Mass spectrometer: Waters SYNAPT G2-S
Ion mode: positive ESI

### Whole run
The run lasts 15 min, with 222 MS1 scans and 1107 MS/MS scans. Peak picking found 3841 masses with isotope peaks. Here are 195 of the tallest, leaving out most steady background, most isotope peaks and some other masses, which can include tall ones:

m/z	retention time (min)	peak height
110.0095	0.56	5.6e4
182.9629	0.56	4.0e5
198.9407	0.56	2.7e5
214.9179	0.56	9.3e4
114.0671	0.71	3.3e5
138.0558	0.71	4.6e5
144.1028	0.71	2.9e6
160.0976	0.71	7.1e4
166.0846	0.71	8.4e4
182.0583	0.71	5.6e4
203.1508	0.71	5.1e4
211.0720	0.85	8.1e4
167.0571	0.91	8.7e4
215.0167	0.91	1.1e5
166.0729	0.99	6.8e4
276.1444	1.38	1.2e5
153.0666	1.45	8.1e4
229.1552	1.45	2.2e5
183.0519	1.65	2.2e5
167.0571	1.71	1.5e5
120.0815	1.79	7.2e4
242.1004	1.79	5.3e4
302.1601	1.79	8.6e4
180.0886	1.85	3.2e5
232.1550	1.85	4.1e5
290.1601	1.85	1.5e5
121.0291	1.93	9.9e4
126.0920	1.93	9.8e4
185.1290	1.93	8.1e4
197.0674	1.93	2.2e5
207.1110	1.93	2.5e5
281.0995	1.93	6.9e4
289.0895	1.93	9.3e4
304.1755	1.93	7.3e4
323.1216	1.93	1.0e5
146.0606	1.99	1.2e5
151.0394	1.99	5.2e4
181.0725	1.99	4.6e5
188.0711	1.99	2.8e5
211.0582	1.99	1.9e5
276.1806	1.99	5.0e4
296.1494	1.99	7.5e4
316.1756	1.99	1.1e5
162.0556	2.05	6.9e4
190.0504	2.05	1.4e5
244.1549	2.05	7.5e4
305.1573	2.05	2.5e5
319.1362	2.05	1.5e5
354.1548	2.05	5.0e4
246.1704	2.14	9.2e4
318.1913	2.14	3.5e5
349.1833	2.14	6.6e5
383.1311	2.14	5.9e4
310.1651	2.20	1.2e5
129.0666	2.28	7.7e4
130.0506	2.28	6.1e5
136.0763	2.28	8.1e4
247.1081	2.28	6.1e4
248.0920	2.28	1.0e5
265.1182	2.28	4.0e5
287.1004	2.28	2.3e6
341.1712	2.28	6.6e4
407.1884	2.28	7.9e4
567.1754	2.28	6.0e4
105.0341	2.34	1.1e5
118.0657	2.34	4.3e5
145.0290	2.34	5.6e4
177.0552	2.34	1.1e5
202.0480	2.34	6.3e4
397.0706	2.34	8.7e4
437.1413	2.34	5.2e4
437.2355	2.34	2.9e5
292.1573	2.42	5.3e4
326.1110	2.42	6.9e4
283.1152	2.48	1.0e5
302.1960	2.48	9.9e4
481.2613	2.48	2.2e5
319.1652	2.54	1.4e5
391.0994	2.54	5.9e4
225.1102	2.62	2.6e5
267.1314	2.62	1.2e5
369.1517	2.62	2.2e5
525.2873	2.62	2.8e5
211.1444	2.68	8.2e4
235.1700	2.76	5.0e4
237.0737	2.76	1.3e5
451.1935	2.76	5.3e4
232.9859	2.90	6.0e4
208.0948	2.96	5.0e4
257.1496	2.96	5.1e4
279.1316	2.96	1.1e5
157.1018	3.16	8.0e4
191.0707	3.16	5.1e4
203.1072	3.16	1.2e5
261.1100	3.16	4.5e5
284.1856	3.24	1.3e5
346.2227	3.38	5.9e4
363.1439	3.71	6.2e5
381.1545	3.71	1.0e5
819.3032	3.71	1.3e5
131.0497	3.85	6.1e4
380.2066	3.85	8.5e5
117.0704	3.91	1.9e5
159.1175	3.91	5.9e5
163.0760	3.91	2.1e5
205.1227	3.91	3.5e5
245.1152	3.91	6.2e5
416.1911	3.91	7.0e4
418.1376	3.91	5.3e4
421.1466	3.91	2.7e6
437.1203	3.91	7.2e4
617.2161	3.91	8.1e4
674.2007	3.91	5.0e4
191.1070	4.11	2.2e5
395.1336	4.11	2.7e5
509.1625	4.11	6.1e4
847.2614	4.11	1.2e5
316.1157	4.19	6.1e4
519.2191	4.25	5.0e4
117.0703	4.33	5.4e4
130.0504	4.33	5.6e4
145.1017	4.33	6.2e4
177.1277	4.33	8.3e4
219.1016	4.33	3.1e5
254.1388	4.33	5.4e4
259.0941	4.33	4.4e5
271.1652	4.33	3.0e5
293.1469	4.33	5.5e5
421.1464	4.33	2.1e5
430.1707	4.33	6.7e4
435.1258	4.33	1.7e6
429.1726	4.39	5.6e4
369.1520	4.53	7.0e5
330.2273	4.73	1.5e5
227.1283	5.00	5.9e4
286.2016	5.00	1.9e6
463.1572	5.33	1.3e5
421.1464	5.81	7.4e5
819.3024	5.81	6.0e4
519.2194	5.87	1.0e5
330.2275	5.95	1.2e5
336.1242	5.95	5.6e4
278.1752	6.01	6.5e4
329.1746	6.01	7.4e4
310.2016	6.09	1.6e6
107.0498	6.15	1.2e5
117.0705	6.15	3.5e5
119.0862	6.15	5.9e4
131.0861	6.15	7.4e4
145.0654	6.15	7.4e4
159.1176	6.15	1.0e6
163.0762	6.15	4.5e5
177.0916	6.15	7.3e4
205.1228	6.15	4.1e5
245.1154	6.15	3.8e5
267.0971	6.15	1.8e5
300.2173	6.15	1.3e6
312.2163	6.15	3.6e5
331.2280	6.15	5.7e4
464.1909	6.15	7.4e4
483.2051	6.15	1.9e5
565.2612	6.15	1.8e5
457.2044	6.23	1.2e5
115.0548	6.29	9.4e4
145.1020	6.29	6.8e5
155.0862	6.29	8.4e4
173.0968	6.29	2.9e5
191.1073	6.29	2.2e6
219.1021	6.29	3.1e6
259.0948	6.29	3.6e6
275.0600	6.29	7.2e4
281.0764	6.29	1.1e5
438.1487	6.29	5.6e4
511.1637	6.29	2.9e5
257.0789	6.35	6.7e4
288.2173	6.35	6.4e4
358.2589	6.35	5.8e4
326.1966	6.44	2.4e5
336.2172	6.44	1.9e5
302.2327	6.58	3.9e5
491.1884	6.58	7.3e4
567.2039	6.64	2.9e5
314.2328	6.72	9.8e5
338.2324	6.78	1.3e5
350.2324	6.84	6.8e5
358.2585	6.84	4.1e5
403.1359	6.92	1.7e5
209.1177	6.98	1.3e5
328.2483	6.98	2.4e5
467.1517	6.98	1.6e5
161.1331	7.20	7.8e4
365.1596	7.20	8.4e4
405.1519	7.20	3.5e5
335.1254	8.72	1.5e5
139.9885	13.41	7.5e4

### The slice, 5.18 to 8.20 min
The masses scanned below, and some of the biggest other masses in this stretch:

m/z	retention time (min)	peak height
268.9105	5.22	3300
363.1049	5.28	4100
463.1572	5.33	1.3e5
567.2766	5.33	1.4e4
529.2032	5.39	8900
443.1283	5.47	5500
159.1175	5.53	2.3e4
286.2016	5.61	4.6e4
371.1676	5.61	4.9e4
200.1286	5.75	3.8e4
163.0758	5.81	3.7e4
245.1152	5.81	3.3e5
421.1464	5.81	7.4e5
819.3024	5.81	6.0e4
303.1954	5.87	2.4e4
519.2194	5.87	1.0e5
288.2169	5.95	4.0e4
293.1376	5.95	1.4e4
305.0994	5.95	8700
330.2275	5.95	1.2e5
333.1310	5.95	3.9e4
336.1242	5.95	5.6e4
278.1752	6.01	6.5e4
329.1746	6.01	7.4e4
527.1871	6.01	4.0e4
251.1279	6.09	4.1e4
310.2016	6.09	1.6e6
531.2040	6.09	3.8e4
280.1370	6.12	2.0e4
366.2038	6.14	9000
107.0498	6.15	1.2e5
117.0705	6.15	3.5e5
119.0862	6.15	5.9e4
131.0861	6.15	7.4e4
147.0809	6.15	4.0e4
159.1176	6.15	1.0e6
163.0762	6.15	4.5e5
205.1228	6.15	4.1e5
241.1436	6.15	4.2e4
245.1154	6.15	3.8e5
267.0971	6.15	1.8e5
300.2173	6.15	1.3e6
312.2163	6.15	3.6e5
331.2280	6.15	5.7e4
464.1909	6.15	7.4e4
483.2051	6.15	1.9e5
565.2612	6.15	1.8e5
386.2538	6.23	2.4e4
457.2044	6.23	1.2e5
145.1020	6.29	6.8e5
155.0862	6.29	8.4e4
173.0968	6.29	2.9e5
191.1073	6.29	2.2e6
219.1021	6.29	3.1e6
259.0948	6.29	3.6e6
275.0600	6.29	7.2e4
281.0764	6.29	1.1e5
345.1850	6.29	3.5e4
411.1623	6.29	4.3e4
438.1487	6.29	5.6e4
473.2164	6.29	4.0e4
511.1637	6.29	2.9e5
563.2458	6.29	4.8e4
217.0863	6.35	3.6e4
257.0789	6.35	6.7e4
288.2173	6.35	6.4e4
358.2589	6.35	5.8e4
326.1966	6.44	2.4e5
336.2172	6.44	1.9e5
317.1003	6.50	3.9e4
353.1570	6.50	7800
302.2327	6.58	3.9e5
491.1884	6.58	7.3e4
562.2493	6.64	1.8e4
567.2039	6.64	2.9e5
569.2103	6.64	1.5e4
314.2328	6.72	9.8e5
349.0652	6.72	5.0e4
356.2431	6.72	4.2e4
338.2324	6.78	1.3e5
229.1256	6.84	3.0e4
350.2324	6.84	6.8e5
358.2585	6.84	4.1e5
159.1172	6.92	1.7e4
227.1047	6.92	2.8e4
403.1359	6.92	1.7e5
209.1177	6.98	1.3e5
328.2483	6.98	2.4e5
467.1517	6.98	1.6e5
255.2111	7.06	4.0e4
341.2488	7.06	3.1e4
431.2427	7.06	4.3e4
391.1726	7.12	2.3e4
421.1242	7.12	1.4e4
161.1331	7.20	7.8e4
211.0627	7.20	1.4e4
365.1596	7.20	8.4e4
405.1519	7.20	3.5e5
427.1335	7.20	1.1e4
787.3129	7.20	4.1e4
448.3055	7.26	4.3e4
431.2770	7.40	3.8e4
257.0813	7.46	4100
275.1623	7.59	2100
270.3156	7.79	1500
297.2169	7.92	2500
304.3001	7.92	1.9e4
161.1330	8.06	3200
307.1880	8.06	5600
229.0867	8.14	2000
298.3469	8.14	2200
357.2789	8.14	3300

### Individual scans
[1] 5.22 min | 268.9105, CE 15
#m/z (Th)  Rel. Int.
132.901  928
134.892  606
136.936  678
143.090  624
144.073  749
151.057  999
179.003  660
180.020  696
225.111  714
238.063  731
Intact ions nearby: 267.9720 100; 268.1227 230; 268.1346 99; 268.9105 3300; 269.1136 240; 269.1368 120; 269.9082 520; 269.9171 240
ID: Unassigned.

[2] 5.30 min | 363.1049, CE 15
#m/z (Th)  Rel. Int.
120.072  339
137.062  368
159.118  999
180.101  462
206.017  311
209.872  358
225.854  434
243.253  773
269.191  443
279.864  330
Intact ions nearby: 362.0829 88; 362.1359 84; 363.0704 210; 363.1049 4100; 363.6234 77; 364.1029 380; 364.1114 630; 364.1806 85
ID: Unassigned.

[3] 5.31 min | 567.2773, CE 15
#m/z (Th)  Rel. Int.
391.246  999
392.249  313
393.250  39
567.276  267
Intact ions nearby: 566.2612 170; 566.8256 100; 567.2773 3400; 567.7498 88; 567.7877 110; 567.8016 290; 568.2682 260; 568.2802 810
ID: Losses from the precursor: C6H8O6 to 391.246. Candidate ion formulas, none certain: C31H40FN4O3S+, score 0.10.

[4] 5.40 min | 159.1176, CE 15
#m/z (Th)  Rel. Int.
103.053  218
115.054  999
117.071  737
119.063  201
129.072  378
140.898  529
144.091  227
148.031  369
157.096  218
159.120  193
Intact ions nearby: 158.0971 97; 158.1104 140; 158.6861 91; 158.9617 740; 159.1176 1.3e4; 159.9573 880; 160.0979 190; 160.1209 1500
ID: The ion is C12H15+. This scan alone may not settle the call. Much of the strong signal is not assigned to this ion.

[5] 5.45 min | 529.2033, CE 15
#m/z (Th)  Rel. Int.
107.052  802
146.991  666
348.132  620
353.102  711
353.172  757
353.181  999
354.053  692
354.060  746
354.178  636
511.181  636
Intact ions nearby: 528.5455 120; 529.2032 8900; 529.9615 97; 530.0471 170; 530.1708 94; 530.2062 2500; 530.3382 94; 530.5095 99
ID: Tentative composition C26H34NaO10+. This scan alone may not settle the call.
Peak formulas, by exact mass: 353.102 = C18H18NaO6+; 353.172 = C20H26NaO4+; 353.181 = C15H29O9+

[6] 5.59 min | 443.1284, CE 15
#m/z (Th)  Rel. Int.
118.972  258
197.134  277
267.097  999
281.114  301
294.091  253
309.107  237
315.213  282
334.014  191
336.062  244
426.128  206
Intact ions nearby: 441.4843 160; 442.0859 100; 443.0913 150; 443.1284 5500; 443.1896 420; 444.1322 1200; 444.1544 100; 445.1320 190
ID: Losses from the precursor: C6H8O6 to 267.097.

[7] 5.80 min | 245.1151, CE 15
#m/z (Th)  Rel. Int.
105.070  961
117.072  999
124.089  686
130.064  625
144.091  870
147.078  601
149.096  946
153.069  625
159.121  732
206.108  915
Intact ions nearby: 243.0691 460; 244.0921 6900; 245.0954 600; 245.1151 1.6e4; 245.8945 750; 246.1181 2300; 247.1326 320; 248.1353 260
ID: By mass alone: 105.070 C8H9+.

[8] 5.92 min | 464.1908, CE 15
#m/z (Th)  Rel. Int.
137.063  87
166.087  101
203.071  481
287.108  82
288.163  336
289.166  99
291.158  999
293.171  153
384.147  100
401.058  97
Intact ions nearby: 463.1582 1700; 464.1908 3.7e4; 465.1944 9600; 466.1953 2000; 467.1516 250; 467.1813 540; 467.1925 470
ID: C23H30NO9+; most likely C23H29NO9 as [M+H]+. No structure assigned. Class: Organooxygen compounds. This scan alone may not settle the call.
Possible structures for C23H29NO9 [M+H]+ (probability): COc1cc(C=CC=CC(=O)N2CCCCC2)ccc1OC1OC(C(=O)O)C(O)C(O)C1O (in silico), p=0.19; COc1ccc(C=CC=CC(=O)N2CCCCC2)cc1OC1OC(C(=O)O)C(O)C(O)C1O (in silico), p=0.03; not listed, p=0.78
Peak formulas, by exact mass: 166.087 = C9H12NO2+; 203.071 = C12H11O3+; 287.108 = C20H15O2+; 291.158 = C17H23O4+; 384.147 = C21H22NO6+

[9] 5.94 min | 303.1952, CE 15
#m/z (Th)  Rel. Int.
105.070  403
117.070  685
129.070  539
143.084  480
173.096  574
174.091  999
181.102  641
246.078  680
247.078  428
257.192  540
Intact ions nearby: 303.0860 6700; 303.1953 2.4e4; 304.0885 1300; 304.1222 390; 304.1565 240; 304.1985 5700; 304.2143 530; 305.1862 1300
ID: Tentative composition C19H27O3+. Much of the strong signal is not assigned to this ion.

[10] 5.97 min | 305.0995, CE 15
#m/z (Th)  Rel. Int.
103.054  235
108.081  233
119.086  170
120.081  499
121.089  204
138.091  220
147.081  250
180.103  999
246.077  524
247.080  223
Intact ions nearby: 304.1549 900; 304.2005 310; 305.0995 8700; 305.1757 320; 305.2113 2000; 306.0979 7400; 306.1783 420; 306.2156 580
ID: By mass alone: 120.081 C8H10N+, 119.086 C9H11+, 108.081 C7H10N+, 103.054 C8H7+. Often a marker: 120.081 (phenylalanine immonium); isomers are possible.

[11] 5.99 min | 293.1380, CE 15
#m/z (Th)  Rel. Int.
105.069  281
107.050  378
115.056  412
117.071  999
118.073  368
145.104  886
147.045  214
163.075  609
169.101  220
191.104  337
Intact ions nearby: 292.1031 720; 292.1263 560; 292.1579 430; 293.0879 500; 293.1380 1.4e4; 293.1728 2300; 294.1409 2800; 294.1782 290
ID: Tentative composition C16H21O5+.

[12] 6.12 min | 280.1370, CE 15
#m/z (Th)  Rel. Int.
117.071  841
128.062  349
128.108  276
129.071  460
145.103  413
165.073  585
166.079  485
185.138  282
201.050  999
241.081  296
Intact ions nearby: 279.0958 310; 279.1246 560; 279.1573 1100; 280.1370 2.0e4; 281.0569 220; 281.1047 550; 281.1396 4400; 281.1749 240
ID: Tentative composition C15H22NO2S+.
Peak formulas, by exact mass: 117.071 = C9H9+; 128.108 = C7H14NO+; 129.071 = C10H9+; 145.103 = C11H13+; 165.073 = C10H13S+

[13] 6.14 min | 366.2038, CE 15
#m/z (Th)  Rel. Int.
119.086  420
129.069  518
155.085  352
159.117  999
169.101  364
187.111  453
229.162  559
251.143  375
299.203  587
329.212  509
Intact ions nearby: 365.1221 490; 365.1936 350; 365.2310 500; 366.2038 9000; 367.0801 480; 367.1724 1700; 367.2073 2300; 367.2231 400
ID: By mass alone: 169.101 C13H13+, 159.117 C12H15+, 119.086 C9H11+.

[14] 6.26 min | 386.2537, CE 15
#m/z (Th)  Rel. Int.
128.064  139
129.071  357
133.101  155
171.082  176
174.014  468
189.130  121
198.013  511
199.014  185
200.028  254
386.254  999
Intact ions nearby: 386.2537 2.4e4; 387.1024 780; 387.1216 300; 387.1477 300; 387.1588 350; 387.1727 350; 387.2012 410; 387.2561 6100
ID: By mass alone: 133.101 C10H13+, 129.071 C10H9+.

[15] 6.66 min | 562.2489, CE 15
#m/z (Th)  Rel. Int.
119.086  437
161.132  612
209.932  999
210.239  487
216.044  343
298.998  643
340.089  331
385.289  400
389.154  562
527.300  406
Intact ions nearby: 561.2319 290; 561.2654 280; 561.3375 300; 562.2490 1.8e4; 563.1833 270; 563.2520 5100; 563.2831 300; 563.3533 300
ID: The ion is C25H40NO13+. This scan alone may not settle the call.
Peak formulas, by exact mass: 119.086 = C9H11+; 161.132 = C12H17+; 340.089 = C11H18NO11+

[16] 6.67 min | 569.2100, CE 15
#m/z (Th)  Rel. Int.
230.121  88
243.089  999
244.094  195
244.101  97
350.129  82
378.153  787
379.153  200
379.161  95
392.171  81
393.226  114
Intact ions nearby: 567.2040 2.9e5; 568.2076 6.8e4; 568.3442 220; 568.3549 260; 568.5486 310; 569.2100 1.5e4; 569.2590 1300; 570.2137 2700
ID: Tentative composition C25H36NaO13+. The selected precursor is its M+2 isotope peak.

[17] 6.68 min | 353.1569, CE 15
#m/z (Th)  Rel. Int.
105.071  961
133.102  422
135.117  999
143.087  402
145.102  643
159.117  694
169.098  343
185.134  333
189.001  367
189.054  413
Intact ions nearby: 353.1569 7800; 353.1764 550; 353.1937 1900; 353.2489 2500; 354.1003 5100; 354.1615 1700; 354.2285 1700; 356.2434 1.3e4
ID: By mass alone: 145.102 C11H13+, 135.117 C10H15+, 133.102 C10H13+, 105.071 C8H9+. The spectrum may be mixed.

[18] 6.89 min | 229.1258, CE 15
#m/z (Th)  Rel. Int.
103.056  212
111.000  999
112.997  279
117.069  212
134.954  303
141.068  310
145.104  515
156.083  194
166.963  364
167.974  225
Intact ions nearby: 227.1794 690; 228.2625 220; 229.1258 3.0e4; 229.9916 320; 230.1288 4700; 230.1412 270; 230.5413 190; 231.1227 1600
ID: Unassigned.

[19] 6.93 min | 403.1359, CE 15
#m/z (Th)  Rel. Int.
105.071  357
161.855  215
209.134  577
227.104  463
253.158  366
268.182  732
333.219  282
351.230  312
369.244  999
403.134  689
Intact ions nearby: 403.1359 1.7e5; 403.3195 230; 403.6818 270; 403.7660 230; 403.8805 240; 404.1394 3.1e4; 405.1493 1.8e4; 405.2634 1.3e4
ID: Losses from the precursor: C6H8O6 to 227.104. By mass alone: 105.071 C8H9+.

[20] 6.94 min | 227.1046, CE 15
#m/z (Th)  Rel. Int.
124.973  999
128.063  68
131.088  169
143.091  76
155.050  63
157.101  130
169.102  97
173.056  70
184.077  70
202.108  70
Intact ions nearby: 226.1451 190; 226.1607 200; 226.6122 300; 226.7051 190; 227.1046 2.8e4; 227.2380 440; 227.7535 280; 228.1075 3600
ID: Tentative composition C13H16NaO2+. This ion alone may not settle the call. Much of the strong signal is not assigned to this ion.

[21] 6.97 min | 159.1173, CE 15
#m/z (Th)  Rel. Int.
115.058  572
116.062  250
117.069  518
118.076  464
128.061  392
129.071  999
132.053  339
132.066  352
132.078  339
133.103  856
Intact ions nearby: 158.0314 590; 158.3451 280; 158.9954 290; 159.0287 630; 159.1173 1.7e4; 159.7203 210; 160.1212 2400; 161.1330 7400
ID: Tentative composition C12H15+. Much of the strong signal is not assigned to this ion.

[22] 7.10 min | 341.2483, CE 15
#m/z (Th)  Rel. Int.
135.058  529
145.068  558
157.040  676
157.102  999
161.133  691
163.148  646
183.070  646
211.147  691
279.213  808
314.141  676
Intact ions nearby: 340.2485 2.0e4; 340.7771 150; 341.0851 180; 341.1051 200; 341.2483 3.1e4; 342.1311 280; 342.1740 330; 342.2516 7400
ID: Tentative composition C23H33O2+. Much of the strong signal is not assigned to this ion.

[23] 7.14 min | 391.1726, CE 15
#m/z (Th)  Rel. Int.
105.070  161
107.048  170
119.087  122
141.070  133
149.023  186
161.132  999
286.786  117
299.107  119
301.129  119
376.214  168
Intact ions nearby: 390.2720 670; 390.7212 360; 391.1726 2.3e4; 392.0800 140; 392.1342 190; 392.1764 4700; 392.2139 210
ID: By mass alone: 141.070 C11H9+, 105.070 C8H9+.

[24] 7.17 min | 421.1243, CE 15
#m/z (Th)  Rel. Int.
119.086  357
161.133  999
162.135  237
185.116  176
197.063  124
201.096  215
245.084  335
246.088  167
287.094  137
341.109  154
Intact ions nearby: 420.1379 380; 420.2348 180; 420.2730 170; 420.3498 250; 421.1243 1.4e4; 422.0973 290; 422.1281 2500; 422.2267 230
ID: By mass alone: 161.133 C12H17+, 119.086 C9H11+. Candidate ion formulas, none certain: C16H25N2O9S+, score 0.14.

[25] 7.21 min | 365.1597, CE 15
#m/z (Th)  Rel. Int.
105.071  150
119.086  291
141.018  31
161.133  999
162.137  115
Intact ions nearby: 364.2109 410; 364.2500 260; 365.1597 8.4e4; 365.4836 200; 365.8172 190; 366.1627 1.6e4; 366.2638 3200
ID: C19H25O7+; most likely C19H24O7 as [M+H]+. No structure assigned.
Possible structures (probability): CC(C)Cc1ccc(C(C)C(=O)OCC(O)C2OC(=O)C(O)=C2O)cc1 as [M+H]+, p=0.25; CC(C)Cc1ccc(C(C)C(=O)OC2OC(C(=O)O)C(O)C(O)C2O)cc1 as [M+H-H2O]+, p=0.18; CC(C)Cc1ccc(C(C)C(=O)OC2C(=O)C(=O)OC2C(O)CO)cc1 as [M+H]+, p=0.07; not listed, p=0.50
Peak formulas, by exact mass: 105.071 = C8H9+; 119.086 = C9H11+; 161.133 = C12H17+

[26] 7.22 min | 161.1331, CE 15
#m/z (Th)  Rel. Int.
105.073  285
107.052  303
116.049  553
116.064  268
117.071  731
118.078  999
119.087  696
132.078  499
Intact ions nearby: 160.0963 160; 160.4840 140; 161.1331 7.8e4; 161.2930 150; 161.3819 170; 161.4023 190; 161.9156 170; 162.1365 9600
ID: Appears at about the same time as scan 25, whose fragments include this mass, so it may be a piece broken off in the ion source. From this scan alone: Tentative composition C12H17+.
Peak formulas, by exact mass: 117.071 = C9H9+ (loss of C3H8); 119.087 = C9H11+ (loss of C3H6)

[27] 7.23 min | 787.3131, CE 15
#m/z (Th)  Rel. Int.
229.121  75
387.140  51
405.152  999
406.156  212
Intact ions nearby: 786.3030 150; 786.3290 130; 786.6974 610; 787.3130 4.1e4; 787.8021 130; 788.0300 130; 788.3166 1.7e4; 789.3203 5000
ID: Tentative composition C38H52NaO16+.

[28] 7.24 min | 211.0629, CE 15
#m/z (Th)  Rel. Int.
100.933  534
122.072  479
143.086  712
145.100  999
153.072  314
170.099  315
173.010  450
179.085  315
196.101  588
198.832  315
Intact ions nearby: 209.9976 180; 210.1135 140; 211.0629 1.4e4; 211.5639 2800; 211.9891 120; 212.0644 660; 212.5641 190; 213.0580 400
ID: Not annotated.

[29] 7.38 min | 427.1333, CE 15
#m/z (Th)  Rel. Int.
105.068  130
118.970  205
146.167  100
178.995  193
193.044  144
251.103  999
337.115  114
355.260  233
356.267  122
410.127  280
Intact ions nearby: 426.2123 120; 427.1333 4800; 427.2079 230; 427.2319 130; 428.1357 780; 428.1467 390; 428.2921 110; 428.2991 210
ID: Losses from the precursor: C6H8O6 to 251.103. By mass alone: 146.167 C7H20N3+.

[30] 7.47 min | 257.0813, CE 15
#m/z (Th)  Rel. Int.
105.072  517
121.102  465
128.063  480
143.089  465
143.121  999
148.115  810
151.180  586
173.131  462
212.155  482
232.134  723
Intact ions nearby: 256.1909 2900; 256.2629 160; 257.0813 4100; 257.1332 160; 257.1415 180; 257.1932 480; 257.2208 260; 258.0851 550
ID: The ion is C15H13O4+. This scan alone may not settle the call. Much of the strong signal is not assigned to this ion.

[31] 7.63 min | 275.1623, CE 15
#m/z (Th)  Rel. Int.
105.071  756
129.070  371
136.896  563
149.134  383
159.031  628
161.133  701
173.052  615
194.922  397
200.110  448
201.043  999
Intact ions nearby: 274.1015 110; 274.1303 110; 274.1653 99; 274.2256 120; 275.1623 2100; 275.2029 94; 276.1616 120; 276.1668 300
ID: By mass alone: 161.133 C12H17+, 149.134 C11H17+, 129.070 C10H9+, 105.071 C8H9+.

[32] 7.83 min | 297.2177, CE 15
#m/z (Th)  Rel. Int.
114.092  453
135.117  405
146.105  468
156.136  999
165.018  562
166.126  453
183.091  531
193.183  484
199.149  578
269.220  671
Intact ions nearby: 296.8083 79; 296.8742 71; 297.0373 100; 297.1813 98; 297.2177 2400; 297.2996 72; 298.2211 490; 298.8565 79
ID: By mass alone: 135.117 C10H15+.

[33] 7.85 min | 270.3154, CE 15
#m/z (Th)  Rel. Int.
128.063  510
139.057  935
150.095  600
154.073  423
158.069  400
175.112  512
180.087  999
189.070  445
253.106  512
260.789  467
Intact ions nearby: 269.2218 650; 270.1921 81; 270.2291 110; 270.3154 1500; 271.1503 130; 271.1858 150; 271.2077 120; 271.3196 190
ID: Tentative composition C18H40N+. Much of the strong signal is not assigned to this ion.

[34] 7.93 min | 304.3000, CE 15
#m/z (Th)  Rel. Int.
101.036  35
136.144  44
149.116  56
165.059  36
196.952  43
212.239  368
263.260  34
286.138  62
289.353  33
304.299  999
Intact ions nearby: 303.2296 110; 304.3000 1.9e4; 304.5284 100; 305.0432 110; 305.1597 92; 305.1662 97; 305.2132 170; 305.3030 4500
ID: Tentatively Benzododecinium, CCCCCCCCCCCC[N+](C)(C)Cc1ccccc1 or a related isomer (C21H38N, [M]+).
Possible structures for C21H38N [M]+ (probability): Benzododecinium, CCCCCCCCCCCC[N+](C)(C)Cc1ccccc1, p=0.47; not listed, p=0.53
Peak formulas, by exact mass: 212.239 = C14H30N+ (loss of C7H8); 304.299 = C21H38N+ precursor

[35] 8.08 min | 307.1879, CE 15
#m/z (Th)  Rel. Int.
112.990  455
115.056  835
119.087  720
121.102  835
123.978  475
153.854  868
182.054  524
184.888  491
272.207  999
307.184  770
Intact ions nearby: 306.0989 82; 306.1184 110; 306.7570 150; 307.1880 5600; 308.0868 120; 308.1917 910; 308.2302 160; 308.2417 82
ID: By mass alone: 121.102 C9H13+.

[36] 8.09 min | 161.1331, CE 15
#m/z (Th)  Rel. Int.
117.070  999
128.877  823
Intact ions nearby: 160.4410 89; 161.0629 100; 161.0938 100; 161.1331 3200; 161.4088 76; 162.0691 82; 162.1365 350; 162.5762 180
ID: Tentative composition C12H17+. May be an in-source fragment.
Peak formulas, by exact mass: 117.070 = C9H9+ (loss of C3H8)

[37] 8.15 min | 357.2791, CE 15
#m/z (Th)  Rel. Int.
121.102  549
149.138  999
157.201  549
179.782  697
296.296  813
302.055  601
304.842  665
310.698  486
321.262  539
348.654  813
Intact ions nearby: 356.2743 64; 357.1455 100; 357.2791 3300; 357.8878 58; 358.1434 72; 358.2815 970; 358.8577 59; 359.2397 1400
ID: The ion is C24H37O2+. This scan alone may not settle the call. Much of the strong signal is not assigned to this ion.

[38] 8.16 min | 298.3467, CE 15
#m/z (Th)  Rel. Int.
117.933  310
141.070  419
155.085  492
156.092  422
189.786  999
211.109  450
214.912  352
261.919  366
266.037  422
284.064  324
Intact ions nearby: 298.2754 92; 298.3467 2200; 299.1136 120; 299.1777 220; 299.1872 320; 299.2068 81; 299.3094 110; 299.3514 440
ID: Tentative composition C20H44N+. This scan alone may not settle the call. Much of the strong signal is not assigned to this ion.

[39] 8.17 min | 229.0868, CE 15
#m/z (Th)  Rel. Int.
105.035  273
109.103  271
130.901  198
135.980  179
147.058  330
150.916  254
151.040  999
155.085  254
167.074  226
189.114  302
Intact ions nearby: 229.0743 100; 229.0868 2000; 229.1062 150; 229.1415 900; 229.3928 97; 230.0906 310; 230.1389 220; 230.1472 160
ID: Tentative composition C14H13O3+. Much of the strong signal is not assigned to this ion. The spectrum may be mixed.

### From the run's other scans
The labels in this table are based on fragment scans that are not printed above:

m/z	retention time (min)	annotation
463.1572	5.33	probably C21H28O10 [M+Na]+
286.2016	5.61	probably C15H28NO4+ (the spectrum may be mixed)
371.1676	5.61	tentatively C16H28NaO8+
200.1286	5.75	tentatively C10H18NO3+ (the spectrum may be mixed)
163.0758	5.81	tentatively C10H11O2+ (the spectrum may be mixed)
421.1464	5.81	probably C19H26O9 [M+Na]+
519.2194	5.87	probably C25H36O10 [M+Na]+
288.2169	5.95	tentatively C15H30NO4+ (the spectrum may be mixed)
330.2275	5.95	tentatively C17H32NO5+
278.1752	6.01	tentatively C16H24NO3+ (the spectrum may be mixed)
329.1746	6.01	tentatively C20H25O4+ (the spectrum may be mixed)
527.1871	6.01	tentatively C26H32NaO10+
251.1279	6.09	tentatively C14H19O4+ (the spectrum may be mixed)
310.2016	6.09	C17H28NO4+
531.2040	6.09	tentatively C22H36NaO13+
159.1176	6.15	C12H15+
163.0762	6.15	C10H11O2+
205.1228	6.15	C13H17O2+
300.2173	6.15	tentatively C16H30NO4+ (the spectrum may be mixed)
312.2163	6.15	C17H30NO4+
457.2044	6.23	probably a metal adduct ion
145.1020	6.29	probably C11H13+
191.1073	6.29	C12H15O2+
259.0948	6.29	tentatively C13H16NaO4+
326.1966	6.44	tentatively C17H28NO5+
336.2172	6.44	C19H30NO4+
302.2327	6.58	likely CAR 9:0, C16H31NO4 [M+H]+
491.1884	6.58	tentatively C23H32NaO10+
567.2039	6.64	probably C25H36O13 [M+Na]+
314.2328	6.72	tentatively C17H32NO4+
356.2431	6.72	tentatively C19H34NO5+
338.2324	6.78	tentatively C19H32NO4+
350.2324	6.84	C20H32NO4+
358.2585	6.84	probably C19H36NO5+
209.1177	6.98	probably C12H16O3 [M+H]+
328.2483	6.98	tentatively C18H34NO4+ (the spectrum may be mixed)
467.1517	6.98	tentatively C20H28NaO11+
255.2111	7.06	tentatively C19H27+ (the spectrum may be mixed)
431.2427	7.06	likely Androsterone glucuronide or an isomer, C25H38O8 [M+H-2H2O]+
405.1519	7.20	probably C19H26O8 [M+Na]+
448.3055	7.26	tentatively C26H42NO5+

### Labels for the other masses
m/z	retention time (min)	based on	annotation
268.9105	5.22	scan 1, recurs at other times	unassigned (perhaps background, or a peak's tail)
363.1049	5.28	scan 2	unassigned
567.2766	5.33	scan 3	unassigned
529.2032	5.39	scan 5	tentatively C26H34NaO10+
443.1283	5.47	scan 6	unassigned
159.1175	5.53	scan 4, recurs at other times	probably C12H15+ (the spectrum may be mixed) (perhaps background, or a peak's tail)
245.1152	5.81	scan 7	unassigned
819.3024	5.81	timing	probably [2M+Na]+ of the molecule that gives 421.1464 (C19H26O9)
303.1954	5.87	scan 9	tentatively C19H27O3+ (the spectrum may be mixed)
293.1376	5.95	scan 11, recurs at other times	tentatively C16H21O5+ (perhaps background, or a peak's tail)
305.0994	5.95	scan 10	unassigned
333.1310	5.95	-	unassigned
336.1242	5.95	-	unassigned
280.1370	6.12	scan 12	tentatively C15H22NO2S+
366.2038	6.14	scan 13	unassigned
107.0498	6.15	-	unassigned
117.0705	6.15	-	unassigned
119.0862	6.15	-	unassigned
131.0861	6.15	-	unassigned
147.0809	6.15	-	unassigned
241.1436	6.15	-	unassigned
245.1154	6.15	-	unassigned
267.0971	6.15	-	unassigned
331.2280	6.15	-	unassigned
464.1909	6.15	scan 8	probably C23H29NO9 [M+H]+
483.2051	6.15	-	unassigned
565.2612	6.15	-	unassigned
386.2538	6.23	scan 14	unassigned
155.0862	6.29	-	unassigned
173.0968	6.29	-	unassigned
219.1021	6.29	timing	probably [M+H-H2O]+ of the molecule that gives 259.0948 (tentatively C13H16O4)
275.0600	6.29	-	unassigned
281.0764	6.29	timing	probably [M+2Na-H]+ of the molecule that gives 259.0948 (tentatively C13H16O4)
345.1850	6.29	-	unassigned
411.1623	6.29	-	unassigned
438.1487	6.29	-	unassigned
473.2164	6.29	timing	probably [2M+H]+ of the molecule that gives 259.0948 (tentatively C13H16O4)
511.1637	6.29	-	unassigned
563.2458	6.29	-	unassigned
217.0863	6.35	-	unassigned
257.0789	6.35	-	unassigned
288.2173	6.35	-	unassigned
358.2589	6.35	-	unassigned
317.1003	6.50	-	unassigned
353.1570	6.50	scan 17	unassigned
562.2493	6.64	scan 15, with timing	probably [M+NH4]+ of the molecule that gives 567.2039 (C25H36O13)
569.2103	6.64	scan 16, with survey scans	probably an isotope peak of 567.2039
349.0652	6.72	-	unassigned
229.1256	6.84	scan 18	unassigned
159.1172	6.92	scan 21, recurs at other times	tentatively C12H15+ (the spectrum may be mixed) (perhaps background, or a peak's tail)
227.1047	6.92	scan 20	tentatively C13H16NaO2+ (the spectrum may be mixed)
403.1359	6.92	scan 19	unassigned
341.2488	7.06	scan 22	tentatively C23H33O2+ (the spectrum may be mixed)
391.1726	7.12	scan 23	unassigned
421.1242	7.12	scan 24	unassigned
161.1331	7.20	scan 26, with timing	C12H17+, probably an in-source fragment of the molecule that gives 365.1596 (C19H24O7)
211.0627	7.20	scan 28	unassigned
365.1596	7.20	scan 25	probably C19H24O7 [M+H]+
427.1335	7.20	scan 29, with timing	probably [M+2Na-H]+ of the molecule that gives 405.1519 (C19H26O8)
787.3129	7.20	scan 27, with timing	probably [2M+Na]+ of the molecule that gives 405.1519 (C19H26O8)
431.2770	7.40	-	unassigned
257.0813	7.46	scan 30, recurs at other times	probably C15H13O4+ (the spectrum may be mixed) (perhaps background, or a peak's tail)
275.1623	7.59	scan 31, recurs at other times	unassigned (perhaps background, or a peak's tail)
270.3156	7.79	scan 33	tentatively C18H40N+ (the spectrum may be mixed)
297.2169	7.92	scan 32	unassigned
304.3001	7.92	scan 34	tentatively Benzododecinium or an isomer, C21H38N [M]+, usually a lab contaminant
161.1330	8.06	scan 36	tentatively C12H17+
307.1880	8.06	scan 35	unassigned
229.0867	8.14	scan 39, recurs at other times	tentatively C14H13O3+ (the spectrum may be mixed) (perhaps background, or a peak's tail)
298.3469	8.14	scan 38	tentatively C20H44N+ (the spectrum may be mixed)
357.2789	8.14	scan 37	probably C24H37O2+ (the spectrum may be mixed)

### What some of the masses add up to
- At 5.81 min, 2 masses probably come from one molecule, C19H26O9: 421.1464 [M+Na]+ and 819.3024 [2M+Na]+.
- At 6.29 min, 4 masses probably come from one molecule, C13H16O4: 259.0948 [M+Na]+, 219.1021 [M+H-H2O]+, 281.0764 [M+2Na-H]+ and 473.2164 [2M+H]+.
- At 6.64 min, 2 masses probably come from one molecule, C25H36O13: 567.2039 [M+Na]+ and 562.2493 [M+NH4]+.
- At 7.20 min, 2 masses probably come from one molecule, C19H24O7: 365.1596 [M+H]+ and 161.1331 fragment.
- At 7.20 min, 3 masses probably come from one molecule, C19H26O8: 405.1519 [M+Na]+, 427.1335 [M+2Na-H]+ and 787.3129 [2M+Na]+.